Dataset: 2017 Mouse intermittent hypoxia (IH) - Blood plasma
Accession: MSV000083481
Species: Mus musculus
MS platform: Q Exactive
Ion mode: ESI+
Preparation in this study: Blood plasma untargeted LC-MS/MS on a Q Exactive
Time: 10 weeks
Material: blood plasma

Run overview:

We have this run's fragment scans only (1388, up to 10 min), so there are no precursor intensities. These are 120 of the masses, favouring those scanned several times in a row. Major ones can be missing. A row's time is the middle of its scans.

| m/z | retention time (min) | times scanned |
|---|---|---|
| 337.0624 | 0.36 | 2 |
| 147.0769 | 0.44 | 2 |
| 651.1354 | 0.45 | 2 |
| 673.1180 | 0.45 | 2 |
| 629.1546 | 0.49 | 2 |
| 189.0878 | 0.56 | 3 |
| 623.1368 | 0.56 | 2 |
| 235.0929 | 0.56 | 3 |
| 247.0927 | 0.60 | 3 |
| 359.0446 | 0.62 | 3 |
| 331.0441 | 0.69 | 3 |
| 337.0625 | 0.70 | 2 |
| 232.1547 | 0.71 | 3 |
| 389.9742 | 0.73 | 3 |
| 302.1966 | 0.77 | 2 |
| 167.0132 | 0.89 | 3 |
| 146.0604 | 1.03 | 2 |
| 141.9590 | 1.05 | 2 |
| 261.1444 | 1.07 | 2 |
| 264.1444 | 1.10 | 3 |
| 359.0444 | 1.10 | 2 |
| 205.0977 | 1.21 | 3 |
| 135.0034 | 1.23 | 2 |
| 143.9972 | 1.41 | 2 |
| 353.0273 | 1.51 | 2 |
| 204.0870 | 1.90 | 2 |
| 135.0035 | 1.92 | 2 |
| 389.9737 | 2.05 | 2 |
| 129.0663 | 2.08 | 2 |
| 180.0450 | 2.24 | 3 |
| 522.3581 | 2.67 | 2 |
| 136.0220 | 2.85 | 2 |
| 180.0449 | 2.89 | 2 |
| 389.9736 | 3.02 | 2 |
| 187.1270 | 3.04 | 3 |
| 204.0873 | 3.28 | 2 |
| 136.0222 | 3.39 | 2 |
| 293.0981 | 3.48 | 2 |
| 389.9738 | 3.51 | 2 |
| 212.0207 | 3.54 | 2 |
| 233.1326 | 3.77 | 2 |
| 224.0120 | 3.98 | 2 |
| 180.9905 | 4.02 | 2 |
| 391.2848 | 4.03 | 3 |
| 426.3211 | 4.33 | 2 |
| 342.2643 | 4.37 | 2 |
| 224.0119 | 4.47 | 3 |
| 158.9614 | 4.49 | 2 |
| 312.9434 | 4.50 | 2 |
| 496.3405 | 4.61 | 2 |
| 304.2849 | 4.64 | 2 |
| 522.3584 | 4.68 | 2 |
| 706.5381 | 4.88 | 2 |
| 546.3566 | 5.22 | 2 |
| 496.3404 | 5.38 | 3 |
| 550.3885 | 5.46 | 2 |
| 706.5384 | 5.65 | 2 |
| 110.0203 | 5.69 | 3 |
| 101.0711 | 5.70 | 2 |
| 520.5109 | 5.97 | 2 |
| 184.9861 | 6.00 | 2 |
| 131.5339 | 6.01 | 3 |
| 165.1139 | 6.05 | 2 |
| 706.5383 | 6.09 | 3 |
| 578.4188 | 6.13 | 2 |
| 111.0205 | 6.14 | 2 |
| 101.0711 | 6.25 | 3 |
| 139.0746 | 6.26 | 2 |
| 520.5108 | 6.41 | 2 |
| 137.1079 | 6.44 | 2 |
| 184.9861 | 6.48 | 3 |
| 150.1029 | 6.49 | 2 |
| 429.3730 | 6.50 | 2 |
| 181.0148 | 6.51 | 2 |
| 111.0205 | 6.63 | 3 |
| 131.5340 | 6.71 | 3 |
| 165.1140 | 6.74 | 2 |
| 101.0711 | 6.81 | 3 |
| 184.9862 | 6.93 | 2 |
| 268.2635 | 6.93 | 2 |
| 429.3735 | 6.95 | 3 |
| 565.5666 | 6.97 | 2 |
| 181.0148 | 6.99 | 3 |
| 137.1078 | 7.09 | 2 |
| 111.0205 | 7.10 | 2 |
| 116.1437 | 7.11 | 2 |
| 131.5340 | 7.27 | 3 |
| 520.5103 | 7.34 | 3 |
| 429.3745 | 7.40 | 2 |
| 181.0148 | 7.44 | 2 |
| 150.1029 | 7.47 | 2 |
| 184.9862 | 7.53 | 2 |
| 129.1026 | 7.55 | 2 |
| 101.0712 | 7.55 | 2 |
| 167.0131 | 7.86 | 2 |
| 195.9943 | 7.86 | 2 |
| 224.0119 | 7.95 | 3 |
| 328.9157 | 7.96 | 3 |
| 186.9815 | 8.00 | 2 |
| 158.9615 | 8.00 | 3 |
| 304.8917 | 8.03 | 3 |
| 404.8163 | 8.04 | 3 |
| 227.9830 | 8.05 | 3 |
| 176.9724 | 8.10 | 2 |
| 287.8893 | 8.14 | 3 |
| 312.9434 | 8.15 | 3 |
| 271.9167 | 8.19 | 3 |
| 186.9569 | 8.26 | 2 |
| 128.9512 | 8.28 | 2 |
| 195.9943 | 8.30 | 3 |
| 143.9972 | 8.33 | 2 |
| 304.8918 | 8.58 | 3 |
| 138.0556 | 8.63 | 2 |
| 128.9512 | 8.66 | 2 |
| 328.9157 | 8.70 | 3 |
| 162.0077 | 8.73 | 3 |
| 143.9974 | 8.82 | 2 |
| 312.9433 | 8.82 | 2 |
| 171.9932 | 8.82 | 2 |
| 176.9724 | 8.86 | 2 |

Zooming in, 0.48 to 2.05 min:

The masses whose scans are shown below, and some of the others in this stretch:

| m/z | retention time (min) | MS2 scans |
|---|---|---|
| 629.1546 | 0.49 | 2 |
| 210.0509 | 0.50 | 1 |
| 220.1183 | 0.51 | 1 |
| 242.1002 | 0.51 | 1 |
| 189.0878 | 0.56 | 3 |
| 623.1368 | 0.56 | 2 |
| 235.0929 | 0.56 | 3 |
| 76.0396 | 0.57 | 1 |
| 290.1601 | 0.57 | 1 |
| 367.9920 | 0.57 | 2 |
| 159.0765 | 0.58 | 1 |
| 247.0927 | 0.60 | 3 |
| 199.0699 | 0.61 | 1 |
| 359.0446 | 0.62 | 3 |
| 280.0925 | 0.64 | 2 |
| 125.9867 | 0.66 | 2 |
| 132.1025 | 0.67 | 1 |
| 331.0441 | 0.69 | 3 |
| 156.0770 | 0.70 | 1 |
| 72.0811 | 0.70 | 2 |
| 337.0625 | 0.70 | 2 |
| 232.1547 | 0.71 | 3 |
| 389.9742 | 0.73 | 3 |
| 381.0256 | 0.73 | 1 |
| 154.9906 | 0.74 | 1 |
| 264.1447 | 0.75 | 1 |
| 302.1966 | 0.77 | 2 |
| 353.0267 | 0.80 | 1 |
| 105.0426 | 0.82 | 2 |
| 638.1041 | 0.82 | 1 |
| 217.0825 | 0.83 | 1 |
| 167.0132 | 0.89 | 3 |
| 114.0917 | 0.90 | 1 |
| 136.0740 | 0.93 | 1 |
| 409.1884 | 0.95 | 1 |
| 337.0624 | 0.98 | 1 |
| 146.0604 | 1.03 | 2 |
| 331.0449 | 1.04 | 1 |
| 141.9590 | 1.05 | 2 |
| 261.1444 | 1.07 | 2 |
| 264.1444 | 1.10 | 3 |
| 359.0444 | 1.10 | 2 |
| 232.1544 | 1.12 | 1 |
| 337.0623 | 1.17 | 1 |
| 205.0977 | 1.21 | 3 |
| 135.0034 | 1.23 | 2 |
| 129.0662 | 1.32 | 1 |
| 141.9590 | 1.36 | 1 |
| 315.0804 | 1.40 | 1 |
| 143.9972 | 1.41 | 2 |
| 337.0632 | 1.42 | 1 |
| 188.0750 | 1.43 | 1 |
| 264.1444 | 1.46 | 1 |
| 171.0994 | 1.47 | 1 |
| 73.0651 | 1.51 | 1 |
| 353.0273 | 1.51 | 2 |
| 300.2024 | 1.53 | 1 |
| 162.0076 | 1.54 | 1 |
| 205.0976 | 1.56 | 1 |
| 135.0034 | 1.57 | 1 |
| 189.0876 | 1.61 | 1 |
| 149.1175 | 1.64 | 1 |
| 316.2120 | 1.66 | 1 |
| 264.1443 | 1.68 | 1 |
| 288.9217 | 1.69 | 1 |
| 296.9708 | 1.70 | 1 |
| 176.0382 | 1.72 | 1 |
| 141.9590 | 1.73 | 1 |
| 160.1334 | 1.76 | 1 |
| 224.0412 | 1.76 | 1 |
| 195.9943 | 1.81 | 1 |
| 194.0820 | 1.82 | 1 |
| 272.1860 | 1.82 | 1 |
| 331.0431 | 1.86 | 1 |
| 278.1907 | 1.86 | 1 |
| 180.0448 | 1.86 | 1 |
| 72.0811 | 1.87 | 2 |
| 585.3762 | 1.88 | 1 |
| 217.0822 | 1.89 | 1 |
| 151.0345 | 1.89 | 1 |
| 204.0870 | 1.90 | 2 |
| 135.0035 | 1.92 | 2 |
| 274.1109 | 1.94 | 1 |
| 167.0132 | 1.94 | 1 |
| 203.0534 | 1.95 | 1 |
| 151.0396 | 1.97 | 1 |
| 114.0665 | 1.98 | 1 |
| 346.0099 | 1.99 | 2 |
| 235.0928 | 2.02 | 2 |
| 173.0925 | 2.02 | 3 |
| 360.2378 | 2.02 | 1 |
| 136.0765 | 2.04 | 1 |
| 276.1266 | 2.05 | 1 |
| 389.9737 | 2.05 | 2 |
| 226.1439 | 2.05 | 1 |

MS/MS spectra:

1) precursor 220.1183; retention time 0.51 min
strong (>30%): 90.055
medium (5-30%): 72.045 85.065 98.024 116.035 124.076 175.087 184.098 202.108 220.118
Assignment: C9H17NO5, seen as [M+H]+. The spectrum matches pantothenic acid, CC(C)(CO)C(O)C(=O)NCCC(=O)O (MSI level 2).
Assigned peaks:
72.045 C3H6NO+
85.065 C5H9O+
90.055 C3H8NO2+
98.024 C4H4NO2+
116.035 C4H6NO3+ from *C(=O)NCCC(=O)O
124.076 C7H10NO+
184.098 C9H14NO3+ (loss of 2 H2O)
202.108 C9H16NO4+ (loss of H2O)
220.118 C9H18NO5+ (precursor)

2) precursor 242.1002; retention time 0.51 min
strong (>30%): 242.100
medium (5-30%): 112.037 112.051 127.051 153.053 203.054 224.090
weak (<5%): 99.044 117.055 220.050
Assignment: Comes out with scan 1, and together they fit one molecule, C9H17NO5, as [M+H]+ there and [M+Na]+ here. [M+Na]+ of C9H17NO5, probably pantothenic acid, CC(C)(CO)C(O)C(=O)NCCC(=O)O.

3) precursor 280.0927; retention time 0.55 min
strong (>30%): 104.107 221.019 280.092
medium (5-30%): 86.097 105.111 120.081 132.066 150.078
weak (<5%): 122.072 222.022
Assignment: [M+Na]+ of C8H20NO6P; probably Glycero-3-phosphocholine, C[N+](C)(C)CCOP(=O)([O-])OCC(O)CO or a near isomer. (p = 0.77).
Assigned peaks:
86.097 C5H12N+
104.107 C5H14NO+
120.081 C8H10N+
132.066 C5H10NO3+
221.019 C5H11NaO6P+ (loss of C3H9N)
280.092 C8H20NNaO6P+ (precursor)
Structure candidates for C8H20NO6P [M+Na]+, most likely first:
Glycero-3-phosphocholine, C[N+](C)(C)CCOP(=O)([O-])OCC(O)CO (0.41)
beta-glycerylphosphocholine, C[N+](C)(C)CCOP(=O)([O-])OC(CO)CO (0.05)
not listed (0.54)

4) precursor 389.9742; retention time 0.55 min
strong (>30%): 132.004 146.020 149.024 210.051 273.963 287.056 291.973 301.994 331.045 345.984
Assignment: Losses from the precursor: CO2 to 345.984.

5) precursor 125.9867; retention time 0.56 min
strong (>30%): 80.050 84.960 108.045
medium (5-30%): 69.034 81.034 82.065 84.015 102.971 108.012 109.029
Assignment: No confident match or formula.

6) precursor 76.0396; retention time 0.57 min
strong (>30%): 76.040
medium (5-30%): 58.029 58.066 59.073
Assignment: Best ion formula, uncertain: C2H6NO2+.

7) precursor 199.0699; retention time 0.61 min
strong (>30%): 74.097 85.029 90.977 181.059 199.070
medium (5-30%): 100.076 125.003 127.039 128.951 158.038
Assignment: Losses from the precursor: H2O to 181.059. Fragments with one fitting formula: 85.029 C4H5O2+, 74.097 C4H12N+.

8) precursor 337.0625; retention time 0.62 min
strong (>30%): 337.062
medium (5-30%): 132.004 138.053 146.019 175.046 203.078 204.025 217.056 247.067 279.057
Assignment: Formula candidates: C9H13N4O10+, score 0.19.

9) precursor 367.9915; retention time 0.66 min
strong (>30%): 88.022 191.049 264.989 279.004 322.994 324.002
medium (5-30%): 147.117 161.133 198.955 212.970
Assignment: Probably not a sample metabolite as such: iron adduct ion, FeC9H14NO11+. A better scan would help confirm this. (p = 0.66)

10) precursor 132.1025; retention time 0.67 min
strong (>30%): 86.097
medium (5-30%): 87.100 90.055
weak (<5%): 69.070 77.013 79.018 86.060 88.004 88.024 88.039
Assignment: [M+H]+ of C6H13NO2; a weak lead is Leucine, CC(C)CC(N)C(=O)O or something close to it. (p = 0.54).
Assigned peaks:
69.070 C5H9+ (loss of CH5NO2)
86.097 C5H12N+ (loss of CH2O2)
90.055 C3H8NO2+ (loss of C3H6)

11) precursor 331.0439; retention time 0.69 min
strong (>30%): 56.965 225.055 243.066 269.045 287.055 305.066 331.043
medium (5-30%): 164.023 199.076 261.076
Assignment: Losses from the precursor: CO2 to 287.055.

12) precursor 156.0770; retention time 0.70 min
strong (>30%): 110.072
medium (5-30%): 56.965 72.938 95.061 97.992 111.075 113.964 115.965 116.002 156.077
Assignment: Tentatively histidine, NC(Cc1c[nH]cn1)C(=O)O (C6H9N3O2, [M+H]+). (p = 0.65). Likely class: Carboxylic acids and derivatives.
Assigned peaks:
95.061 C5H7N2+ (loss of CH3NO2)
110.072 C5H8N3+ (loss of CH2O2)
156.077 C6H10N3O2+ (precursor)
Structure candidates for C6H9N3O2 [M+H]+, most likely first:
histidine, NC(Cc1c[nH]cn1)C(=O)O (0.65)
not listed (0.35)

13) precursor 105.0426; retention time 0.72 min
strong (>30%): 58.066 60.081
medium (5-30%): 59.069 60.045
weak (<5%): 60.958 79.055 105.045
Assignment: Ion formula C4H6N2Na+; adduct and structure open. This ion alone may not settle the call.

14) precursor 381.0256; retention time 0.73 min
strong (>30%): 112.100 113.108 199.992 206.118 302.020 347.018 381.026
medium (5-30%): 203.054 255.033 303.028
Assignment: Fragments with one fitting formula: 113.108 C6H13N2+.

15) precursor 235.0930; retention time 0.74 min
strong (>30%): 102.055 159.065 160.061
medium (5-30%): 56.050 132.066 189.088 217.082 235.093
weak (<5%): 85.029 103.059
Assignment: Tentatively Ethylenediaminetriacetic acid, O=C(O)CNCCN(CC(=O)O)CC(=O)O (C8H14N2O6, [M+H]+). (p = 0.55).
Assigned peaks:
56.050 C3H6N+
85.029 C4H5O2+
102.055 C4H8NO2+
132.066 C5H10NO3+
159.065 C7H11O4+ (loss of CH4N2O2)
160.061 C6H10NO4+ (loss of C2H5NO2)
189.088 C7H13N2O4+ (loss of CH2O2)
217.082 C8H13N2O5+ (loss of H2O)
235.093 C8H15N2O6+ (precursor)
Structure candidates for C8H14N2O6 [M+H]+, most likely first:
Ethylenediaminetriacetic acid, O=C(O)CNCCN(CC(=O)O)CC(=O)O (0.55)
not listed (0.45)

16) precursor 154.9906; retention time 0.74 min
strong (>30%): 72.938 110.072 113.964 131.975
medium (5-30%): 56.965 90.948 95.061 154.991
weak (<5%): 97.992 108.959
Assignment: Likely inorganic or metal-containing ion. (p = 0.80)

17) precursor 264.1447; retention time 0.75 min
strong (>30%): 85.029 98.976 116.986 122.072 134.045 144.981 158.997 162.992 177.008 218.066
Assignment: Best ion formula, uncertain: C11H22NO6+. The call may need more than this one scan. Much of the strong signal is not assigned to this ion.

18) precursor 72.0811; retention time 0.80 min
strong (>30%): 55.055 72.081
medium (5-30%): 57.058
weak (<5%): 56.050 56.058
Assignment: Best ion formula, uncertain: C4H10N+. Possibly formed in the source. (p = 0.87).
Assigned peaks:
55.055 C4H7+ (loss of NH3)
72.081 C4H10N+ (precursor)

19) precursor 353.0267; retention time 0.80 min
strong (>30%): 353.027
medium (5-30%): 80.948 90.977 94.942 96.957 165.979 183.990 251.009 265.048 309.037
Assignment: Probably not a sample metabolite as such: calcium adduct ion, CaC10H14N2O8Na+. (p = 0.60)

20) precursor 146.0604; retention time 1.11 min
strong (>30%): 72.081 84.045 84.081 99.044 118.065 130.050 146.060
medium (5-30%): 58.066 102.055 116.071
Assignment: Ion formula C9H8NO+; adduct and structure open. Much of the strong signal is not assigned to this ion.

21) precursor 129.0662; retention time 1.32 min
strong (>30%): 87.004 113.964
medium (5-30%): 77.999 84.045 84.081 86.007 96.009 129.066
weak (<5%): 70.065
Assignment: Best ion formula, uncertain: C5H9N2O2+. The call may need more than this one scan. Much of the strong signal is not assigned to this ion.

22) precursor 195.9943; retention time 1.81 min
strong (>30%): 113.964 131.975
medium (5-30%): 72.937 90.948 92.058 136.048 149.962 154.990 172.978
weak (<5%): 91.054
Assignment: Likely inorganic or metal-containing ion. (p = 0.80)

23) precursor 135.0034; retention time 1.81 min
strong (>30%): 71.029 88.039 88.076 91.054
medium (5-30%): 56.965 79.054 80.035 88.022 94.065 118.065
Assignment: Unknown.

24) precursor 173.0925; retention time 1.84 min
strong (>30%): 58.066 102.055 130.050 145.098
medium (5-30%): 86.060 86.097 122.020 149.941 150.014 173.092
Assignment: Best ion formula, uncertain: C7H13N2O3+. (p = 0.71).
Assigned peaks:
58.066 C3H8N+
86.060 C4H8NO+ (loss of C3H5NO2)
86.097 C5H12N+ (loss of C2HNO3)
102.055 C4H8NO2+ (loss of C3H5NO)
130.050 C5H8NO3+ (loss of C2H5N)
145.098 C6H13N2O2+ (loss of CO)
173.092 C7H13N2O3+ (precursor)

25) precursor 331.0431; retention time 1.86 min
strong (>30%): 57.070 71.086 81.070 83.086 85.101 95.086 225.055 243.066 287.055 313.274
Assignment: Likely metal adduct ion. (p = 0.60)

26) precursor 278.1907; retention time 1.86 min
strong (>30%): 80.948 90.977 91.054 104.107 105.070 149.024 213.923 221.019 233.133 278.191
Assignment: Ion formula C20H24N+; adduct and structure open. Much of the strong signal is not assigned to this ion.

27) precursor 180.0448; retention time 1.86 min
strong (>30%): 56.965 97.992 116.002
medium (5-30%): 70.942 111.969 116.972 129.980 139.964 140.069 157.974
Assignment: Probably not a sample metabolite as such: calcium adduct ion, CaC6H10N3O+. (p = 0.52)

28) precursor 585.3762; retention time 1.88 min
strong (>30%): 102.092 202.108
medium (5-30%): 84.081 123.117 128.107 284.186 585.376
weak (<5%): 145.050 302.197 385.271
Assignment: Best ion formula, uncertain: C30H53N2O9+. (p = 0.69).
Assigned peaks:
84.081 C5H10N+
102.092 C5H12NO+
123.117 C9H15+
128.107 C7H14NO+
145.050 C6H9O4+
202.108 C9H16NO4+
284.186 C15H26NO4+
302.197 C15H28NO5+
385.271 C20H37N2O5+
585.376 C30H53N2O9+ (precursor)
Structure candidates for C30H52N2O9 [M+H]+, most likely first:
CC1(C)CC(OC(=O)CCC(=O)OC2CC(C)(C)N(CCOC(=O)CCC(=O)O)C(C)(C)C2)CC(C)(C)N1CCO (in silico) (0.10)
not listed (0.90)

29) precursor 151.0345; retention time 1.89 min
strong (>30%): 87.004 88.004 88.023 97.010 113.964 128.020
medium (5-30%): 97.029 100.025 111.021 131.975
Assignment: No confident match or formula.

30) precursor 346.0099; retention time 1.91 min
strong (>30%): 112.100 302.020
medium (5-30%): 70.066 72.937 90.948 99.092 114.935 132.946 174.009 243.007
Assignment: Probably not a sample metabolite as such: iron adduct ion, FeC10H14N2O8+. (p = 0.67)

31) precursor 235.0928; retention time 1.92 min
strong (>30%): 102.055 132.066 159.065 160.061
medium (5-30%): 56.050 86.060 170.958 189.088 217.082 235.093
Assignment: Tentatively Ethylenediaminetriacetic acid, O=C(O)CNCCN(CC(=O)O)CC(=O)O (C8H14N2O6, [M+H]+). (p = 0.54).
Assigned peaks:
56.050 C3H6N+
86.060 C4H8NO+
102.055 C4H8NO2+
132.066 C5H10NO3+
159.065 C7H11O4+ (loss of CH4N2O2)
160.061 C6H10NO4+ (loss of C2H5NO2)
189.088 C7H13N2O4+ (loss of CH2O2)
217.082 C8H13N2O5+ (loss of H2O)
235.093 C8H15N2O6+ (precursor)
Structure candidates for C8H14N2O6 [M+H]+, most likely first:
Ethylenediaminetriacetic acid, O=C(O)CNCCN(CC(=O)O)CC(=O)O (0.54)
not listed (0.46)

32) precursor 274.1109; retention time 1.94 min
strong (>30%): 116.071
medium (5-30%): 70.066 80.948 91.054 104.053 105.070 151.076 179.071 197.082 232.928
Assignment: Best ion formula, uncertain: C12H20NO4S+. (p = 0.73).
Assigned peaks:
70.066 C4H8N+
91.054 C7H7+
104.053 C4H10NS+
105.070 C8H9+
116.071 C5H10NO2+
151.076 C9H11O2+
179.071 C10H11O3+
197.082 C10H13O4+ (loss of C2H7NS)

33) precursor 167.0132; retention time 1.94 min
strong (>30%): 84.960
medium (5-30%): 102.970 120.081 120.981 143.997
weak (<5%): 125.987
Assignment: Probably not a sample metabolite as such: calcium adduct ion, CaC5H7N2O2+. (p = 0.86)

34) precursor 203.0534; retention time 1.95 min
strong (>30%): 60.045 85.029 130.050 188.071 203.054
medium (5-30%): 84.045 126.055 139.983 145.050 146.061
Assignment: Best ion formula, uncertain: C6H12NaO6+. The call may need more than this one scan. Much of the strong signal is not assigned to this ion.

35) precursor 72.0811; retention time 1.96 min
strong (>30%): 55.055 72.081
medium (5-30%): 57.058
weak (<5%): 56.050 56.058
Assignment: Best ion formula, uncertain: C4H10N+. Possibly formed in the source. (p = 0.87).
Assigned peaks:
55.055 C4H7+ (loss of NH3)
56.050 C3H6N+ (loss of CH4)
72.081 C4H10N+ (precursor)

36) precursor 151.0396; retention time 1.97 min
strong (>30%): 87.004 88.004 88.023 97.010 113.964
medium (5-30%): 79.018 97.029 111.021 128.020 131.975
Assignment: Fragments with one fitting formula: 79.018 C5H3O+.

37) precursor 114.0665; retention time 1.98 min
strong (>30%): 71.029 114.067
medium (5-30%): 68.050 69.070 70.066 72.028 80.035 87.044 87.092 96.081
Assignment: Best ion formula, uncertain: C4H8N3O+. The call may need more than this one scan. Much of the strong signal is not assigned to this ion.

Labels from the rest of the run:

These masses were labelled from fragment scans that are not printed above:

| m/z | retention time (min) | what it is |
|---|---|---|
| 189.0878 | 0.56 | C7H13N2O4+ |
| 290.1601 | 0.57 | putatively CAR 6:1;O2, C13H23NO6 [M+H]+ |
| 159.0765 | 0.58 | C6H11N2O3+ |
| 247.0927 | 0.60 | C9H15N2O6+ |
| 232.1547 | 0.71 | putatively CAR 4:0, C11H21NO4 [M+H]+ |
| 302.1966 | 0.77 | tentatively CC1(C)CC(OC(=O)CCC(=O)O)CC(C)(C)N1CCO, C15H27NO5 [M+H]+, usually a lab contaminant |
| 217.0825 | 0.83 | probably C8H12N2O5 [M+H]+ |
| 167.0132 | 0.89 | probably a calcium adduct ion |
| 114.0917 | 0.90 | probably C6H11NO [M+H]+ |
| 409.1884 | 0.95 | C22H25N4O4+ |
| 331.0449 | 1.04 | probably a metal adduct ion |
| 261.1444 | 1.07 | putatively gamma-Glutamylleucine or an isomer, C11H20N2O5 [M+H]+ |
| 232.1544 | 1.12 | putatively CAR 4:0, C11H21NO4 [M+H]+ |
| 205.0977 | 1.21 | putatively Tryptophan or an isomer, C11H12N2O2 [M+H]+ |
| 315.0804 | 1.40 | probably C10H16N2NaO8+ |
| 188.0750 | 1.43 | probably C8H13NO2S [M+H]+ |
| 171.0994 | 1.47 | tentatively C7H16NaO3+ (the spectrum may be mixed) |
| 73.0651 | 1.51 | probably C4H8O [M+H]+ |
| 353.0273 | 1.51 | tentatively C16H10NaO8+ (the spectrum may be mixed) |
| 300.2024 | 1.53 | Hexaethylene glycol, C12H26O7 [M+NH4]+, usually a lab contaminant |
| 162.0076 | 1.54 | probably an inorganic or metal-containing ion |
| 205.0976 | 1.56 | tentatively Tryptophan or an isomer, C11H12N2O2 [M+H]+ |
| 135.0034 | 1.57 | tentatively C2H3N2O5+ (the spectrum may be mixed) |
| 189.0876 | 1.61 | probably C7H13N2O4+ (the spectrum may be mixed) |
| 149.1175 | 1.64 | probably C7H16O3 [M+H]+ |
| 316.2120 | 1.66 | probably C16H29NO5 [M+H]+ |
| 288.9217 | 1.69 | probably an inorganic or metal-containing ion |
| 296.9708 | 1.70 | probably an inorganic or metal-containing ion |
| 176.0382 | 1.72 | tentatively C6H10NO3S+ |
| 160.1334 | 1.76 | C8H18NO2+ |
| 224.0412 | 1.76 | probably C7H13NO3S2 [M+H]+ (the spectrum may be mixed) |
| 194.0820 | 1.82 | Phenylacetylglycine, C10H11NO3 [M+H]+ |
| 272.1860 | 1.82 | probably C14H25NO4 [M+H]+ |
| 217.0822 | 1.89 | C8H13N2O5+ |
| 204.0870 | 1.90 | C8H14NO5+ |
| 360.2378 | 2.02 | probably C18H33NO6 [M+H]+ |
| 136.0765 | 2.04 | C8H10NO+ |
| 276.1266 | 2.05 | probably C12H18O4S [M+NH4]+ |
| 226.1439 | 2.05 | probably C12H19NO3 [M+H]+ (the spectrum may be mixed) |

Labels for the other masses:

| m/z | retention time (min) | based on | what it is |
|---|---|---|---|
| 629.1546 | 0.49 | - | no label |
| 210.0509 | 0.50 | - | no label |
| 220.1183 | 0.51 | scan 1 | putatively pantothenic acid, C9H17NO5 [M+H]+ |
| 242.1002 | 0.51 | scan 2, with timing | probably [M+Na]+ of the molecule that gives 220.1183 (putatively pantothenic acid) |
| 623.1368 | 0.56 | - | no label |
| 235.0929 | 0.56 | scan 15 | tentatively Ethylenediaminetriacetic acid, C8H14N2O6 [M+H]+ |
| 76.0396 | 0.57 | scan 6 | tentatively C2H6NO2+ |
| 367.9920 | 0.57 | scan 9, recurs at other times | probably an iron adduct ion (perhaps background, or a peak's tail) |
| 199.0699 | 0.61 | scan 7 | no label |
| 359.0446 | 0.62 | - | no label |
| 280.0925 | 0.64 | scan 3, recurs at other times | likely Glycero-3-phosphocholine or an isomer, C8H20NO6P [M+Na]+ (perhaps background, or a peak's tail) |
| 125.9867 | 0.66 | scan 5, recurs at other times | no label (perhaps background, or a peak's tail) |
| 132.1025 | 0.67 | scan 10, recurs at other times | tentatively Leucine or an isomer, C6H13NO2 [M+H]+ (perhaps background, or a peak's tail) |
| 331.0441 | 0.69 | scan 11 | no label |
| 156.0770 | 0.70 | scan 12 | tentatively histidine, C6H9N3O2 [M+H]+ |
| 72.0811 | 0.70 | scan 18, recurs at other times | tentatively C4H10N+ (perhaps background, or a peak's tail) |
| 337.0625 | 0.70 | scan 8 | no label |
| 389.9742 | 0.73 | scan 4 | no label |
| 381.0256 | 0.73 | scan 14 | no label |
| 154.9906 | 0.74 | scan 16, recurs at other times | probably an inorganic or metal-containing ion (perhaps background, or a peak's tail) |
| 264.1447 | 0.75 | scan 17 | tentatively C11H22NO6+ (the spectrum may be mixed) |
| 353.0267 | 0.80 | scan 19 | probably a calcium adduct ion |
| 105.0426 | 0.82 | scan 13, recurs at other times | probably C4H6N2Na+ (perhaps background, or a peak's tail) |
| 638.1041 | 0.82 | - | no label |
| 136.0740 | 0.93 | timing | probably [M+Na]+ of the molecule that gives 114.0917 (C6H11NO) |
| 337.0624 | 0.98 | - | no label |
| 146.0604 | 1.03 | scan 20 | probably C9H8NO+ (the spectrum may be mixed) |
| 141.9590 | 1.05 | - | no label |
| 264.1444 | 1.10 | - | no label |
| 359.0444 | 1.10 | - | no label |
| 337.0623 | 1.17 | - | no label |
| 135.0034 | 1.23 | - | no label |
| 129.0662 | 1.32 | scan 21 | tentatively C5H9N2O2+ (the spectrum may be mixed) |
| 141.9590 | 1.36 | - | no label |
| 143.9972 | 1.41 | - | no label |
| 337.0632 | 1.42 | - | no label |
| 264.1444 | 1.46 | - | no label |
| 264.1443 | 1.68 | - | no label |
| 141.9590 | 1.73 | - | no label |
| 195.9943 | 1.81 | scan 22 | probably an inorganic or metal-containing ion |
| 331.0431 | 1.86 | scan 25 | probably a metal adduct ion |
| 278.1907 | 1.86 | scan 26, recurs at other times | probably C20H24N+ (the spectrum may be mixed) (perhaps background, or a peak's tail) |
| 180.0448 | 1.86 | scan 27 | probably a calcium adduct ion |
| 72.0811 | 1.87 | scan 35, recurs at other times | tentatively C4H10N+ (perhaps background, or a peak's tail) |
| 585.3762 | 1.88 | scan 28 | tentatively C30H53N2O9+ |
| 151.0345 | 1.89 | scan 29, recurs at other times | no label (perhaps background, or a peak's tail) |
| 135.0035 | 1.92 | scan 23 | no label |
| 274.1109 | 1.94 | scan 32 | tentatively C12H20NO4S+ |
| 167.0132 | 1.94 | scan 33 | probably a calcium adduct ion |
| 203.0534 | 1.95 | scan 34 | tentatively C6H12NaO6+ (the spectrum may be mixed) |
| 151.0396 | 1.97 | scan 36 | no label |
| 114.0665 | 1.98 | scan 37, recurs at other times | tentatively C4H8N3O+ (the spectrum may be mixed) (perhaps background, or a peak's tail) |
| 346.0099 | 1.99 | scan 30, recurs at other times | probably an iron adduct ion (perhaps background, or a peak's tail) |
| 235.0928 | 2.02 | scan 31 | tentatively Ethylenediaminetriacetic acid, C8H14N2O6 [M+H]+ |
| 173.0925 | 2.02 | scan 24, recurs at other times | tentatively C7H13N2O3+ (perhaps background, or a peak's tail) |
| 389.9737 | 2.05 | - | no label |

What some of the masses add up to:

- At 0.51 min, 2 masses probably come from one molecule, putatively pantothenic acid (C9H17NO5): 220.1183 [M+H]+ and 242.1002 [M+Na]+.
- At 0.90 min, 2 masses probably come from one molecule, C6H11NO: 114.0917 [M+H]+ and 136.0740 [M+Na]+.